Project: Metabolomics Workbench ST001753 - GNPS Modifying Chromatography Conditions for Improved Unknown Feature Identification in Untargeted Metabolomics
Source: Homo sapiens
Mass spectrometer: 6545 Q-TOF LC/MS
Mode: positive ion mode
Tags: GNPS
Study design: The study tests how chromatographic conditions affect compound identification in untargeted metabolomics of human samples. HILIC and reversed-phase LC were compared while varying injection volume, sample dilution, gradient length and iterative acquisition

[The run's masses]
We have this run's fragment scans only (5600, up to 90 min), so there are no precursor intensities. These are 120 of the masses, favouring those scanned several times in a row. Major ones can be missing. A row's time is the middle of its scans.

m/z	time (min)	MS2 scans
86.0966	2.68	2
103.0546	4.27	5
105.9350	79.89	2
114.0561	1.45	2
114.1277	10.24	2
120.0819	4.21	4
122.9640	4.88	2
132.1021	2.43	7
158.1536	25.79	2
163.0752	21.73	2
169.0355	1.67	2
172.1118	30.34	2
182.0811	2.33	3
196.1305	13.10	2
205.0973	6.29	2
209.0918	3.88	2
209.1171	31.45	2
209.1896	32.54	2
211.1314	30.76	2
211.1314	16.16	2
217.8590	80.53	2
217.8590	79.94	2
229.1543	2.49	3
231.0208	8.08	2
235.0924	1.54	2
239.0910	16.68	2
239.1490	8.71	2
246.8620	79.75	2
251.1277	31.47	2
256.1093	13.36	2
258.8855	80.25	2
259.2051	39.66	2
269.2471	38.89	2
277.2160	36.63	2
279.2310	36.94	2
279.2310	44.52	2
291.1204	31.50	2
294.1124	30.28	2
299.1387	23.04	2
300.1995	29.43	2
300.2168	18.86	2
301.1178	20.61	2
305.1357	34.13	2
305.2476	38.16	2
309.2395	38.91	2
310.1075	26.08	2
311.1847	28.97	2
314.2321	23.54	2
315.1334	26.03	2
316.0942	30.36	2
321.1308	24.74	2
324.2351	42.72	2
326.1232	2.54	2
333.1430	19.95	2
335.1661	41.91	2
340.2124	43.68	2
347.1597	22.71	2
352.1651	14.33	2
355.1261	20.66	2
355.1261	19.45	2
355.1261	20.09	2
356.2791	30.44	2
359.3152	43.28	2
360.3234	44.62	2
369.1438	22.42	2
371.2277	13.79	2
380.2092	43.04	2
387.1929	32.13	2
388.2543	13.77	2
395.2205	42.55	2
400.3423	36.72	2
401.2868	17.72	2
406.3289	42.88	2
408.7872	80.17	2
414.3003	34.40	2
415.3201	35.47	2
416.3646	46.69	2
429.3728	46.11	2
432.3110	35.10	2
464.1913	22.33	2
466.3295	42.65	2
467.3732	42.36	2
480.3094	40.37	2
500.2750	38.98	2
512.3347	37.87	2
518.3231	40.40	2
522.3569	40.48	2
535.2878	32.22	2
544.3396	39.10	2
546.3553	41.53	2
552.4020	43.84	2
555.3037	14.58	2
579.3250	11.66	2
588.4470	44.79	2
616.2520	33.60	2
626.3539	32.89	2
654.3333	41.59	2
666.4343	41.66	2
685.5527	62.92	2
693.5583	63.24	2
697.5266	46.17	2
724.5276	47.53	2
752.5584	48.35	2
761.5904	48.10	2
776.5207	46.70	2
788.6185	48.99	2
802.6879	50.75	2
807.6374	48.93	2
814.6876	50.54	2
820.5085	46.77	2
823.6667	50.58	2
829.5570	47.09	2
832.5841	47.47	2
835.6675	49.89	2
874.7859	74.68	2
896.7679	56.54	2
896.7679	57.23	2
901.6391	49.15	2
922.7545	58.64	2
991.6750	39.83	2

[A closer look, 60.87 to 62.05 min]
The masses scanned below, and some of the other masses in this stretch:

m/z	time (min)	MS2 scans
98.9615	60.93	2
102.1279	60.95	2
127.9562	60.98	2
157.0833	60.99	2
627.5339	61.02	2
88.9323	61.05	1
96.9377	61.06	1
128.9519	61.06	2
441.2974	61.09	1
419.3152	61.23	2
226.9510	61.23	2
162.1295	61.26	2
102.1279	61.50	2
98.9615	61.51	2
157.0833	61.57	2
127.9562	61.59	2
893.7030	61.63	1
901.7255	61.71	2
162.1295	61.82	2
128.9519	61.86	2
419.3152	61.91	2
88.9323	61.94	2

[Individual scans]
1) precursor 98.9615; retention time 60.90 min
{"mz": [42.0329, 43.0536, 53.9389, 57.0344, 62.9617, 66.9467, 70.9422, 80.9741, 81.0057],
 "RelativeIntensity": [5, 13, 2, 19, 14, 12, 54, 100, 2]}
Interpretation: Likely inorganic or metal-containing ion. Estimated probability 0.80.

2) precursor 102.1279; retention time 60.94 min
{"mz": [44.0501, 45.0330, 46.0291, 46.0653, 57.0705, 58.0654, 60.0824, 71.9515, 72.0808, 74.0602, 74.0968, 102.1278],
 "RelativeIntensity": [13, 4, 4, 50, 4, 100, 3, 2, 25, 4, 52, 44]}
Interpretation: Fragment formulas: 74.0968 C4H12N+, 72.0808 C4H10N+, 58.0654 C3H8N+, 57.0705 C4H9+, 46.0653 C2H8N+, 44.0501 C2H6N+. Tentatively Triethylamine, CCN(CC)CC or a related isomer (C6H15N, [M+H]+). Estimated probability 0.50. Class: Organonitrogen compounds.
Structure candidates for C6H15N [M+H]+, most likely first: Triethylamine, CCN(CC)CC 47% | none of these 53%

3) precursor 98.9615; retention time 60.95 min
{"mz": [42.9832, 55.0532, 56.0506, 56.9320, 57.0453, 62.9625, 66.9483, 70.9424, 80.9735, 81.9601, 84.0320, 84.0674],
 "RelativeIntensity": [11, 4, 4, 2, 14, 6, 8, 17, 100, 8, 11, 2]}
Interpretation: Likely inorganic or metal-containing ion. Estimated probability 0.80.

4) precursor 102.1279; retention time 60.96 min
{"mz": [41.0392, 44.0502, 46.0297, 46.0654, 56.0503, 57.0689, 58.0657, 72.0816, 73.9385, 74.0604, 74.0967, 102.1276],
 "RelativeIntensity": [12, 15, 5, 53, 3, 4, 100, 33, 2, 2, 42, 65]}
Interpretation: Assigned ions: 74.0967 C4H12N+, 72.0816 C4H10N+, 58.0657 C3H8N+, 46.0654 C2H8N+. Tentatively Triethylamine, CCN(CC)CC or a related isomer (C6H15N, [M+H]+). Estimated probability 0.50. Class: Organonitrogen compounds.
Structure candidates for C6H15N [M+H]+, most likely first: Triethylamine, CCN(CC)CC 48% | none of these 52%

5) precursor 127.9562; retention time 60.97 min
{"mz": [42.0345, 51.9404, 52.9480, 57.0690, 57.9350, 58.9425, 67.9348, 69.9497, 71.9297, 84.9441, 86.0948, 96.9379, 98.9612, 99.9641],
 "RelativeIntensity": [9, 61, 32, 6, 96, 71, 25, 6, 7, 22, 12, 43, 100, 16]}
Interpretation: Likely inorganic or metal-containing ion. Estimated probability 0.80.

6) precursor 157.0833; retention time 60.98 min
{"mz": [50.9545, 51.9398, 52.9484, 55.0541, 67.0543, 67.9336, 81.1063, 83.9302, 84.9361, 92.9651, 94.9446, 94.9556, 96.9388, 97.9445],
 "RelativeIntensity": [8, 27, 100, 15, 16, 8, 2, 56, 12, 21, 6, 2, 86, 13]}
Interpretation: Likely inorganic or metal-containing ion. Estimated probability 0.80.

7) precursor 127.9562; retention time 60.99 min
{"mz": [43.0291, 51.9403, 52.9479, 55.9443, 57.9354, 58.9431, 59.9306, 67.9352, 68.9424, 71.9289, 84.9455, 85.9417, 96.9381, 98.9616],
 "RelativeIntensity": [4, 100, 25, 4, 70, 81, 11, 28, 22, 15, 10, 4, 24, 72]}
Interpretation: Likely inorganic or metal-containing ion. Estimated probability 0.80.

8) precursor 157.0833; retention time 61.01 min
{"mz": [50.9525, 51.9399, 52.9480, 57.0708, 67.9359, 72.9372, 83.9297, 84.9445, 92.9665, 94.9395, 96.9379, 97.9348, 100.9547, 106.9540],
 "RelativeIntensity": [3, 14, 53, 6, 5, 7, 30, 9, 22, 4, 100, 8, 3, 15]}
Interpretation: Likely inorganic or metal-containing ion. Estimated probability 0.80.

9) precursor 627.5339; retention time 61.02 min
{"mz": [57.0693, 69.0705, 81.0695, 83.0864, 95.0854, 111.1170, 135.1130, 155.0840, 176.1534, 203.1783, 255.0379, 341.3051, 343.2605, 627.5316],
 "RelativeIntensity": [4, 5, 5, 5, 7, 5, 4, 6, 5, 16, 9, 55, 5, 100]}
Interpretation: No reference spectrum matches. Formula: undetermined. Fragments with one fitting formula: 111.1170 C8H15+, 95.0854 C7H11+, 83.0864 C6H11+, 81.0695 C6H9+, 69.0705 C5H9+.

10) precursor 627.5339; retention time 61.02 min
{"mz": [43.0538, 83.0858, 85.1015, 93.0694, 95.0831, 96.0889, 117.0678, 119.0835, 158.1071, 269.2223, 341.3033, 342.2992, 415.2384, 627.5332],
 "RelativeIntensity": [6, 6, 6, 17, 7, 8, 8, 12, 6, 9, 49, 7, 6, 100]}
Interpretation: Peaks explained: 341.3033 C21H41O3+, 93.0694 C7H9+. Tentative composition C41H71O4+. Estimated probability 0.59.

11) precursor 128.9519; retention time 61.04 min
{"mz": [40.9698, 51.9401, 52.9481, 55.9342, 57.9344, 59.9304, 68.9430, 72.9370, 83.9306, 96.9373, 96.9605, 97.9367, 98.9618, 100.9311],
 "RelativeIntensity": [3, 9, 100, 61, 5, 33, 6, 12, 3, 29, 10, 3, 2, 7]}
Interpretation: Likely inorganic or metal-containing ion. Estimated probability 0.80.

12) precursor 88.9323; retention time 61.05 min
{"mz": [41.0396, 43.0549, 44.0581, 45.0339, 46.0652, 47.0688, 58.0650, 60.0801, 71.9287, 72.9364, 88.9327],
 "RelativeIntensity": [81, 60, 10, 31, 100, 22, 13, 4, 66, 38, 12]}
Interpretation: Probably not a sample metabolite as such: iron adduct ion, FeHO2+. Estimated probability 0.97.

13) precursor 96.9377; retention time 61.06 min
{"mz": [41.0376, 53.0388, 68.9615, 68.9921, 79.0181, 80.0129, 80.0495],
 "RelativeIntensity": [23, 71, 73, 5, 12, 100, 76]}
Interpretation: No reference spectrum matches. Formula: undetermined.

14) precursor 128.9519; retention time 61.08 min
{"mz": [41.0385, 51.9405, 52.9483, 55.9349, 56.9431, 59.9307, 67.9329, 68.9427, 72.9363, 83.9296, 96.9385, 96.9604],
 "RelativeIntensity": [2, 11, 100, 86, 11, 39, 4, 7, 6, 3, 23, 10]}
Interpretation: Likely inorganic or metal-containing ion. Estimated probability 0.80.

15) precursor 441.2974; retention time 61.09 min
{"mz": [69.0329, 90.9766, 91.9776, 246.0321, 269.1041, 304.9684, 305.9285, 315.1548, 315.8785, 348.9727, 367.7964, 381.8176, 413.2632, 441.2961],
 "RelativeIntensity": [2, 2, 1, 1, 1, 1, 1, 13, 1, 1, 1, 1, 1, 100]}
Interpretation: Assigned product ions: 413.2632 C24H38NaO4+, 315.1548 C17H24NaO4+, 69.0329 C4H5O+. Likely formula C26H42O4 ([M+Na]+, ion C26H42NaO4+). Estimated probability 0.76. Class: Benzene and substituted derivatives.
Structure candidates for C26H42O4 [M+Na]+, most likely first: Diisononyl phthalate, CC(C)CCCCCCOC(=O)c1ccccc1C(=O)OCCCCCCC(C)C 23% | bis(2,5-dimethylheptyl) benzene-1,2-dicarboxylate, CCC(C)CCC(C)COC(=O)c1ccccc1C(=O)OCC(C)CCC(C)CC 9% | Bis(3,5,5-trimethylhexyl) phthalate, CC(CCOC(=O)c1ccccc1C(=O)OCCC(C)CC(C)(C)C)CC(C)(C)C 7% | bis(2-ethylheptyl) benzene-1,2-dicarboxylate, CCCCCC(CC)COC(=O)c1ccccc1C(=O)OCC(CC)CCCCC 5% | CCC(C)CCCCCOC(=O)c1ccccc1C(=O)OCC(C)CCC(C)CC 5% | none of these 51%

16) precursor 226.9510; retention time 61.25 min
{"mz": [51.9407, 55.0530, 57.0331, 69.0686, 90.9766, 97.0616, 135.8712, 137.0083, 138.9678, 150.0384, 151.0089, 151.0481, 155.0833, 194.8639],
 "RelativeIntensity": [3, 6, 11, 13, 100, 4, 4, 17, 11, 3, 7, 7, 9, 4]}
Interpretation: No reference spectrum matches. Formula: undetermined.

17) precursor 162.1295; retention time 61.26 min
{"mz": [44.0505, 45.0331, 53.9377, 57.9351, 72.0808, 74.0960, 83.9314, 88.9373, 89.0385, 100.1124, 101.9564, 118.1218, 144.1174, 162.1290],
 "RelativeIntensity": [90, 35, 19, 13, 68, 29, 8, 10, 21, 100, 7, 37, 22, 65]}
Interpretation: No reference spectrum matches. Formula: undetermined. Fragments with one fitting formula: 100.1124 C6H14N+, 89.0385 C7H5+, 74.0960 C4H12N+, 72.0808 C4H10N+, 44.0505 C2H6N+.

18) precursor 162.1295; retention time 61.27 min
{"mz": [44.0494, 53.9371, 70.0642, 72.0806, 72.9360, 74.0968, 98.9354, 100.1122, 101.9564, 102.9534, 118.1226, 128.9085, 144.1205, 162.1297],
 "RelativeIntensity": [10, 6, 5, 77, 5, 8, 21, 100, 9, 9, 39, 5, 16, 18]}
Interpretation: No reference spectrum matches. Formula: undetermined. Fragments with one fitting formula: 100.1122 C6H14N+, 74.0968 C4H12N+, 72.0806 C4H10N+, 44.0494 C2H6N+.

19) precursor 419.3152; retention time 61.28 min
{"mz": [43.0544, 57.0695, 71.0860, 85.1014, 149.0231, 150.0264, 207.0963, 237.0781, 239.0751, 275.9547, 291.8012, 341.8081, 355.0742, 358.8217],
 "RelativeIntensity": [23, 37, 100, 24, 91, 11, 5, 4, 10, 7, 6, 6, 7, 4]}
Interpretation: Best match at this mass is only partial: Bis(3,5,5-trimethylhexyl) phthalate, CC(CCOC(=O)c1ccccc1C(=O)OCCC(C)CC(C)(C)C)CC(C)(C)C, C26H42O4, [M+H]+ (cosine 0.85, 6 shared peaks). Tentative formulas, best first: C26H43O4+ 0.60. If right, neutral C26H42O4, [M+H]+. Assuming C26H43O4+: fragments: 149.0231 C8H5O3+, 85.1014 C6H13+, 71.0860 C5H11+, 57.0695 C4H9+.

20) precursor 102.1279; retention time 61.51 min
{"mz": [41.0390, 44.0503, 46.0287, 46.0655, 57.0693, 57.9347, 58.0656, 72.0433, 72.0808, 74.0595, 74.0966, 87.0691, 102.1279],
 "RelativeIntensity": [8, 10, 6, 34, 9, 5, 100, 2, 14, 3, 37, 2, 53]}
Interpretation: Fragment formulas: 74.0966 C4H12N+, 58.0656 C3H8N+, 46.0655 C2H8N+. Tentatively Triethylamine, CCN(CC)CC or a related isomer (C6H15N, [M+H]+). Estimated probability 0.50. Class: Organonitrogen compounds.
Structure candidates for C6H15N [M+H]+, most likely first: Triethylamine, CCN(CC)CC 47% | none of these 53%

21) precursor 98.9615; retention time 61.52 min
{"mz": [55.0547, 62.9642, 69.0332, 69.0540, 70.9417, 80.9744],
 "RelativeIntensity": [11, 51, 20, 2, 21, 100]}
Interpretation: Likely inorganic or metal-containing ion. Estimated probability 0.80.

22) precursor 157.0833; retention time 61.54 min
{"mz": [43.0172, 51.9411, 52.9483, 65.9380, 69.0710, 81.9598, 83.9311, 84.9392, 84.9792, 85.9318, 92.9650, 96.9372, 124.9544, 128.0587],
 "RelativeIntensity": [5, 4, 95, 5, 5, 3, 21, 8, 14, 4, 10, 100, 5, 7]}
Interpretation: Likely inorganic or metal-containing ion. Estimated probability 0.80.

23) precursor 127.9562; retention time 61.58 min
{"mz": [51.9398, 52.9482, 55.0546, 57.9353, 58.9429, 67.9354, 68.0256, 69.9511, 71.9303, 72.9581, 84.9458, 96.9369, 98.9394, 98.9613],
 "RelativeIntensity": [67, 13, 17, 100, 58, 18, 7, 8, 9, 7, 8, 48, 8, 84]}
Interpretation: Likely inorganic or metal-containing ion. Estimated probability 0.80.

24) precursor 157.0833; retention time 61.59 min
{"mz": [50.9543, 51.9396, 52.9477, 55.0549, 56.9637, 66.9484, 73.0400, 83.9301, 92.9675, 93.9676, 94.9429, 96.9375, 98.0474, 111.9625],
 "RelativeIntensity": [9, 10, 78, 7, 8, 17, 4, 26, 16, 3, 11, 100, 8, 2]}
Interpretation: Likely inorganic or metal-containing ion. Estimated probability 0.80.

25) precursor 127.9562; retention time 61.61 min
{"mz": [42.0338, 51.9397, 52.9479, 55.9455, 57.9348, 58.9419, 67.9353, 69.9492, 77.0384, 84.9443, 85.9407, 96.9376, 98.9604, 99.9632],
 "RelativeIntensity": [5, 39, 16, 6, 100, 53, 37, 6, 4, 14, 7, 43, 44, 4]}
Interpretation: Likely inorganic or metal-containing ion. Estimated probability 0.80.

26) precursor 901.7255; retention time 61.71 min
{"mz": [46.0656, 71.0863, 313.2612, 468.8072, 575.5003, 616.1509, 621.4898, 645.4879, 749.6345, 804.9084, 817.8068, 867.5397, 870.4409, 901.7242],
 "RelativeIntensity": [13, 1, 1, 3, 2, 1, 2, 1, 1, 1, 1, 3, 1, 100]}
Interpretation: Fragment formulas: 645.4879 C41H66NaO4+, 621.4898 C41H65O4+. Tentative composition C57H98NaO6+.

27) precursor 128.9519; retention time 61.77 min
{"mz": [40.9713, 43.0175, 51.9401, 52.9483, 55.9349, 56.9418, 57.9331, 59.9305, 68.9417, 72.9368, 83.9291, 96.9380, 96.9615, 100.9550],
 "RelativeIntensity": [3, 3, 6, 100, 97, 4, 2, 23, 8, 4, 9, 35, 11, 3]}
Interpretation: Likely inorganic or metal-containing ion. Estimated probability 0.80.

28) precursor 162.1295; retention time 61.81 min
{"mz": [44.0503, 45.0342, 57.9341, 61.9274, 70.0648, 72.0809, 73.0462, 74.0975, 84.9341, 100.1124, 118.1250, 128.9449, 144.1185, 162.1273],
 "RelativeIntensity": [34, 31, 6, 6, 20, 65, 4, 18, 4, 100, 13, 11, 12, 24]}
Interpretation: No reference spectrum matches. Formula: undetermined. Losses from the precursor: H2O to 144.1185. Fragments with one fitting formula: 100.1124 C6H14N+, 72.0809 C4H10N+, 44.0503 C2H6N+.

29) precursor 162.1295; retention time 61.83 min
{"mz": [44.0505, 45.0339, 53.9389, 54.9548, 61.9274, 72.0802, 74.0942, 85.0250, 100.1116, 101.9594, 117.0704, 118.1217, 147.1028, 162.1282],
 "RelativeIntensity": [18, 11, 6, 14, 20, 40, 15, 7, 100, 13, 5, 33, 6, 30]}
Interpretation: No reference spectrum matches. Formula: undetermined. Fragments with one fitting formula: 100.1116 C6H14N+, 72.0802 C4H10N+, 44.0505 C2H6N+.

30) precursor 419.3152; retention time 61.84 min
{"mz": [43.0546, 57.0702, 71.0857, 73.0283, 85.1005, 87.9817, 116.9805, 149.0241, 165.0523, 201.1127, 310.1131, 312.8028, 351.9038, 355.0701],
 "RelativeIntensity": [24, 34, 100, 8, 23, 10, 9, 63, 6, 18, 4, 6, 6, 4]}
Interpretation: Peaks explained: 149.0241 C8H5O3+, 71.0857 C5H11+. Likely formula C26H42O4 ([M+H]+, ion C26H43O4+). Estimated probability 0.96. Class: Benzene and substituted derivatives.

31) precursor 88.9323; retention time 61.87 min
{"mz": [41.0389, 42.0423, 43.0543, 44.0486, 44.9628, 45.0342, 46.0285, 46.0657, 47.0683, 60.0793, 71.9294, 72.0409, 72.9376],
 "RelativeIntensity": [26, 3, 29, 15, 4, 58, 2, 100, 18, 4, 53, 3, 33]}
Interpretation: Probably not a sample metabolite as such: iron adduct ion, FeHO2+. Estimated probability 0.97.

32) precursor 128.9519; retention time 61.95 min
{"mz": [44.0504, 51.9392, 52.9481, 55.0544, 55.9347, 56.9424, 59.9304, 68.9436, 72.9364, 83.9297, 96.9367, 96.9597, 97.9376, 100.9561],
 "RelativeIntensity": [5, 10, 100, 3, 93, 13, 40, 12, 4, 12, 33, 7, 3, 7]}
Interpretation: Likely inorganic or metal-containing ion. Estimated probability 0.80.

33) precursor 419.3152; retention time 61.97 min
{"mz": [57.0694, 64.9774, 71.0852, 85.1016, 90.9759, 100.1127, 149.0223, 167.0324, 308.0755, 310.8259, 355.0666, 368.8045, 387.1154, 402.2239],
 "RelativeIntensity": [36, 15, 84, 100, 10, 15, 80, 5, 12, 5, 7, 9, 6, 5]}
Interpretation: Tentatively Diisononyl phthalate, CC(C)CCCCCCOC(=O)c1ccccc1C(=O)OCCCCCCC(C)C or a related isomer (C26H42O4, [M+H]+). Estimated probability 0.65. Class: Benzene and substituted derivatives. This scan alone may not settle the call.

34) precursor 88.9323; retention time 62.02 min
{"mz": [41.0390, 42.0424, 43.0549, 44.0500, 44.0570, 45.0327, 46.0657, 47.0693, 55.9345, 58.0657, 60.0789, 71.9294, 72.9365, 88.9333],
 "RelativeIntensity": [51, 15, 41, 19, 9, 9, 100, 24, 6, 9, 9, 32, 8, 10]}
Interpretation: Probably not a sample metabolite as such: iron adduct ion, FeHO2+. Estimated probability 0.97.

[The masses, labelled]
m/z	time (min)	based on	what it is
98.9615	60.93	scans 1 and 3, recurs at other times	probably an inorganic or metal-containing ion (perhaps background, or a peak's tail)
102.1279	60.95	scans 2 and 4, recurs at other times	tentatively Triethylamine or an isomer, C6H15N [M+H]+, usually a lab contaminant (perhaps background, or a peak's tail)
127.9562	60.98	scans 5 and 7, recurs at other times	probably an inorganic or metal-containing ion (perhaps background, or a peak's tail)
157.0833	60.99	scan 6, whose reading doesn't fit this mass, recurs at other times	no label (perhaps background, or a peak's tail)
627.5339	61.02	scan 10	tentatively C41H71O4+
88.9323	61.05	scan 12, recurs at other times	probably an iron adduct ion (perhaps background, or a peak's tail)
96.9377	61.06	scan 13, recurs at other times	no label (perhaps background, or a peak's tail)
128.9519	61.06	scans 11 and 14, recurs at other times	probably an inorganic or metal-containing ion (perhaps background, or a peak's tail)
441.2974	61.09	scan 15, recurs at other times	probably C26H42O4 [M+Na]+ (perhaps background, or a peak's tail)
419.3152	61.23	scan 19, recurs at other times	no label (perhaps background, or a peak's tail)
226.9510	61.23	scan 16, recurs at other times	no label (perhaps background, or a peak's tail)
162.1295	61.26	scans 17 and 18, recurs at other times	no label (perhaps background, or a peak's tail)
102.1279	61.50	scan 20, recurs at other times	tentatively Triethylamine or an isomer, C6H15N [M+H]+, usually a lab contaminant (perhaps background, or a peak's tail)
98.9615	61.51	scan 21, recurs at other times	probably an inorganic or metal-containing ion (perhaps background, or a peak's tail)
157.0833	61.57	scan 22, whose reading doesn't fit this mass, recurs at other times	no label (perhaps background, or a peak's tail)
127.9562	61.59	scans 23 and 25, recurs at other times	probably an inorganic or metal-containing ion (perhaps background, or a peak's tail)
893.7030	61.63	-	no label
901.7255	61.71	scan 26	tentatively C57H98NaO6+
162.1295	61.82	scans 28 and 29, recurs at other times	no label (perhaps background, or a peak's tail)
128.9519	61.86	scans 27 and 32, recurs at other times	probably an inorganic or metal-containing ion (perhaps background, or a peak's tail)
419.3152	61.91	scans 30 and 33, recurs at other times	tentatively Diisononyl phthalate or an isomer, C26H42O4 [M+H]+, usually a lab contaminant (perhaps background, or a peak's tail)
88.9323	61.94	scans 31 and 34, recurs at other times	probably an iron adduct ion (perhaps background, or a peak's tail)